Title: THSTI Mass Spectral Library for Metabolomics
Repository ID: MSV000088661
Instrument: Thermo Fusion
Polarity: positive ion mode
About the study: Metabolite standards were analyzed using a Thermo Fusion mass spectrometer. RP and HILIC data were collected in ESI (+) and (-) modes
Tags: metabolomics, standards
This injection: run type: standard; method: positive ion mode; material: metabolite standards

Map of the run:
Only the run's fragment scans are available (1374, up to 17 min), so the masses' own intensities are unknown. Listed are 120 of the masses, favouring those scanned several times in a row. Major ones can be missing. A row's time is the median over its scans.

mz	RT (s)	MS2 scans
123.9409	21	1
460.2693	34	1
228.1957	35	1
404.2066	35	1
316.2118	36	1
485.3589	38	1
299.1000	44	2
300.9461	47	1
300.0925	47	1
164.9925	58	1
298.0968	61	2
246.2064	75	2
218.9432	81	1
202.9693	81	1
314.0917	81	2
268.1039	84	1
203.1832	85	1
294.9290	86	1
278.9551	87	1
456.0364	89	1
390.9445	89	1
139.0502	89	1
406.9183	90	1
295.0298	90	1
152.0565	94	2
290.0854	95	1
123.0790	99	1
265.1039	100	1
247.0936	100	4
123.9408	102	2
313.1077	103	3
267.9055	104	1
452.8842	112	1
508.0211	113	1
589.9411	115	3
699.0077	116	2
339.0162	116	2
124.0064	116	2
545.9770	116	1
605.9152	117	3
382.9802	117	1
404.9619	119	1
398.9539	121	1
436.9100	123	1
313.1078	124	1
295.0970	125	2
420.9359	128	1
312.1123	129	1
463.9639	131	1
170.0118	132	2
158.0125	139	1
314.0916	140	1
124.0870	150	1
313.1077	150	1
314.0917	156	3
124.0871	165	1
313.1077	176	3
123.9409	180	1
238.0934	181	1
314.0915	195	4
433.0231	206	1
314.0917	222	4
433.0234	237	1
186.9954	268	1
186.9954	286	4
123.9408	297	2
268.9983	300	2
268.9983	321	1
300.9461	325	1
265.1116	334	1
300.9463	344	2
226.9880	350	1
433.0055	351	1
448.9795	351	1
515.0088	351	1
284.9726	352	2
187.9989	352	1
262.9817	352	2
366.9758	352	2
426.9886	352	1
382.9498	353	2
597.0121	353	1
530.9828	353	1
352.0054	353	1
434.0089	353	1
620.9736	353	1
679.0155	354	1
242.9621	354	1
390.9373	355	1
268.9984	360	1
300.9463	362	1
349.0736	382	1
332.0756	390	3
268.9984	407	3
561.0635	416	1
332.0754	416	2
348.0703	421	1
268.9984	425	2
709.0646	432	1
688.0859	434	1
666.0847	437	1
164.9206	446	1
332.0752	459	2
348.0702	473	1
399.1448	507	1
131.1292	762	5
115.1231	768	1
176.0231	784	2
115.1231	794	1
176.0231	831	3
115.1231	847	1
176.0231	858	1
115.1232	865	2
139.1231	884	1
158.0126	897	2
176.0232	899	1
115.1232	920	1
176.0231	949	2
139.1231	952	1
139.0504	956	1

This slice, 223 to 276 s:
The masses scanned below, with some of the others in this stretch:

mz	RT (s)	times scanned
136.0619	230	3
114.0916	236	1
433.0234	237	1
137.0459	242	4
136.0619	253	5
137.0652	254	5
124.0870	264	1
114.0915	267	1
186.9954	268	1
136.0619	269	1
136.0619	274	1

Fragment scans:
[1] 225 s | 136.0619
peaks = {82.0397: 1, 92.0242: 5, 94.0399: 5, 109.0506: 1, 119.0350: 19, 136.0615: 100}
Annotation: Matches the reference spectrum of Adenine. Formula C5H5N5, ion [M+H]+, structure Nc1ncnc2[nH]cnc12. (Organoheterocyclic compounds / Imidazopyrimidines).
Peaks: 82.0397 C3H4N3+ | 92.0242 C4H2N3+ | 94.0399 C4H4N3+ | 109.0506 C4H5N4+ | 119.0350 C5H3N4+ | 136.0615 C5H6N5+ (precursor)

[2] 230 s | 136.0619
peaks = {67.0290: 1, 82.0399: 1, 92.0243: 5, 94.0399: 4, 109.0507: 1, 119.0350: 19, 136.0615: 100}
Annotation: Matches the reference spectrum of Adenine. Formula C5H5N5, ion [M+H]+, structure c12ncnc(N)c1nc[nH]2. (Organoheterocyclic compounds / Imidazopyrimidines).
Peaks: 67.0290 C3H3N2+ | 82.0399 C3H4N3+ | 92.0243 C4H2N3+ | 94.0399 C4H4N3+ | 109.0507 C4H5N4+ | 119.0350 C5H3N4+ | 136.0615 C5H6N5+ (precursor)

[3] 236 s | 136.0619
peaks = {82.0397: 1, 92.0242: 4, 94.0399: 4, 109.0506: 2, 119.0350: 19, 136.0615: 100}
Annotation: C5H5N5, seen as [M+H]+. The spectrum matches Adenine, Nc1ncnc2[nH]cnc12 (MSI level 2). (Imidazopyrimidines).
Peaks: 82.0397 C3H4N3+ | 92.0242 C4H2N3+ | 94.0399 C4H4N3+ | 109.0506 C4H5N4+ | 119.0350 C5H3N4+ | 136.0615 C5H6N5+ (precursor)

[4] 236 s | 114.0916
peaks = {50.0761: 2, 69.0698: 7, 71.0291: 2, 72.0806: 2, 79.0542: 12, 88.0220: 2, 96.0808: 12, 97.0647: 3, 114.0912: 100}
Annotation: Ion formula C6H12NO+; adduct and structure open. Confidence 1.00.
Peaks: 69.0698 C5H9+ | 72.0806 C4H10N+ | 79.0542 C6H7+ | 96.0808 C6H10N+ | 97.0647 C6H9O+ | 114.0912 C6H12NO+ (precursor)

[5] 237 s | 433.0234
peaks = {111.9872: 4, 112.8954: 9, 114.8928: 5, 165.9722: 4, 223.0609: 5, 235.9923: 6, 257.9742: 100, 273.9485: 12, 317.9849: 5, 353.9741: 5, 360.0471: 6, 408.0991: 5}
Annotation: Reads as inorganic or metal-containing ion. Confidence 0.80.

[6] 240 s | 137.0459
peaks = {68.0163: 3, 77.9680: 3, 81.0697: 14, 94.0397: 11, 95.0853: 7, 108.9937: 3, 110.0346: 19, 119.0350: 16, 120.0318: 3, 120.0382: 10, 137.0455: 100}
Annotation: Likely formula C5H4N4O ([M+H]+, ion C5H5N4O+). This spectrum alone may not be enough to confirm it. Confidence 0.70.
Peaks: 94.0397 C4H4N3+ | 110.0346 C4H4N3O+ | 119.0350 C5H3N4+ | 137.0455 C5H5N4O+ (precursor)
Chance of each structure for C5H4N4O [M+H]+: 0.49 Hypoxanthine, Oc1ncnc2nc[nH]c12 | 0.05 Allopurinol, Oc1ncnc2n[nH]cc12 | 0.46 something else

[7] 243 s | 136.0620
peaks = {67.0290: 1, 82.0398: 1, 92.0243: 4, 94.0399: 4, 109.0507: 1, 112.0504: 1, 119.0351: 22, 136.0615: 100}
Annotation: Putatively Adenine (C5H5N5, [M+H]+): Nc1ncnc2[nH]cnc12. Compound class: Organoheterocyclic compounds > Imidazopyrimidines.
Peaks: 67.0290 C3H3N2+ | 82.0398 C3H4N3+ | 92.0243 C4H2N3+ | 94.0399 C4H4N3+ | 109.0507 C4H5N4+ | 119.0351 C5H3N4+ | 136.0615 C5H6N5+ (precursor)

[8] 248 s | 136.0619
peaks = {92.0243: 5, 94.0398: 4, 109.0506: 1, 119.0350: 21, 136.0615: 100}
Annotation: Ion formula C5H6N5+; adduct and structure open. Confidence 1.00. Likely class: Imidazopyrimidines.
Peaks: 92.0243 C4H2N3+ | 94.0398 C4H4N3+ | 109.0506 C4H5N4+ | 119.0350 C5H3N4+ | 136.0615 C5H6N5+ (precursor)

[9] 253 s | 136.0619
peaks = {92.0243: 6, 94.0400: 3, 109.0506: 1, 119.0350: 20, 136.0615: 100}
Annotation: Ion formula C5H6N5+; adduct and structure open. Confidence 1.00. Likely class: Imidazopyrimidines.
Peaks: 92.0243 C4H2N3+ | 94.0400 C4H4N3+ | 109.0506 C4H5N4+ | 119.0350 C5H3N4+ | 136.0615 C5H6N5+ (precursor)

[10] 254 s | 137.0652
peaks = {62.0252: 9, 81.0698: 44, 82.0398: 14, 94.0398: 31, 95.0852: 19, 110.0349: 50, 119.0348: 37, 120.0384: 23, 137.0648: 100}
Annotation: Ion formula C5H6N5+; adduct and structure open. What was isolated is the M+1 isotope of that ion.

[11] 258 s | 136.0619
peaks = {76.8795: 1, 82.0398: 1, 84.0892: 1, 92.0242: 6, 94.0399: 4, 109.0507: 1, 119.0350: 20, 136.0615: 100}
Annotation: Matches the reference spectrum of Adenine. Formula C5H5N5, ion [M+H]+, structure Nc1ncnc2[nH]cnc12. Belongs to Organoheterocyclic compounds / Imidazopyrimidines.
Peaks: 82.0398 C3H4N3+ | 92.0242 C4H2N3+ | 94.0399 C4H4N3+ | 109.0507 C4H5N4+ | 119.0350 C5H3N4+ | 136.0615 C5H6N5+ (precursor)

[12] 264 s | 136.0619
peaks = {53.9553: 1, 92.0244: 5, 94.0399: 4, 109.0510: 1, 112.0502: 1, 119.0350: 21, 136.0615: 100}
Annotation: Ion formula C5H6N5+; adduct and structure open. Confidence 1.00. Likely class: Imidazopyrimidines.
Peaks: 92.0244 C4H2N3+ | 94.0399 C4H4N3+ | 109.0510 C4H5N4+ | 119.0350 C5H3N4+ | 136.0615 C5H6N5+ (precursor)

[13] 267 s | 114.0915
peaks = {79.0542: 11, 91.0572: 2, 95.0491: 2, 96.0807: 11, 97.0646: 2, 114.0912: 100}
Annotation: Ion formula C6H12NO+; adduct and structure open. Confidence 1.00.
Peaks: 79.0542 C6H7+ | 96.0807 C6H10N+ | 97.0646 C6H9O+ | 114.0912 C6H12NO+ (precursor)

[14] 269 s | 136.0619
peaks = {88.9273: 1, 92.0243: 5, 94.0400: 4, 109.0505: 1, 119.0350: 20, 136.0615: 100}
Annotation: Ion formula C5H6N5+; adduct and structure open. Confidence 1.00. Likely class: Imidazopyrimidines.
Peaks: 92.0243 C4H2N3+ | 94.0400 C4H4N3+ | 109.0505 C4H5N4+ | 119.0350 C5H3N4+ | 136.0615 C5H6N5+ (precursor)

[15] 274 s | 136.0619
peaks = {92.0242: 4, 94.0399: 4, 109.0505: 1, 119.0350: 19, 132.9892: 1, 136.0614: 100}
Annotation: Ion formula C5H6N5+; adduct and structure open. Confidence 1.00. Likely class: Imidazopyrimidines.
Peaks: 92.0242 C4H2N3+ | 94.0399 C4H4N3+ | 109.0505 C4H5N4+ | 119.0350 C5H3N4+ | 136.0614 C5H6N5+ (precursor)

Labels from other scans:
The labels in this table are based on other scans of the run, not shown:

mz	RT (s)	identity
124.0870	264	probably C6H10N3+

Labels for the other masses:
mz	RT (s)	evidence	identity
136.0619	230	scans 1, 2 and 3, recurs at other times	putatively Adenine, C5H5N5 [M+H]+ (perhaps background, or a peak's tail)
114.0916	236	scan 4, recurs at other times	C6H12NO+ (perhaps background, or a peak's tail)
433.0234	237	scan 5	probably an inorganic or metal-containing ion
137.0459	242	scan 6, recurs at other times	probably C5H4N4O [M+H]+ (perhaps background, or a peak's tail)
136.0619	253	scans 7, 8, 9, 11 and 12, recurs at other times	putatively Adenine, C5H5N5 [M+H]+ (perhaps background, or a peak's tail)
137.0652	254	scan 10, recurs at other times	perhaps an isotope peak of C5H6N5+ (perhaps background, or a peak's tail)
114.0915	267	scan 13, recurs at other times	C6H12NO+ (perhaps background, or a peak's tail)
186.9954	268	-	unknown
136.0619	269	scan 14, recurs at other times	C5H6N5+ (perhaps background, or a peak's tail)
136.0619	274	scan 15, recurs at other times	C5H6N5+ (perhaps background, or a peak's tail)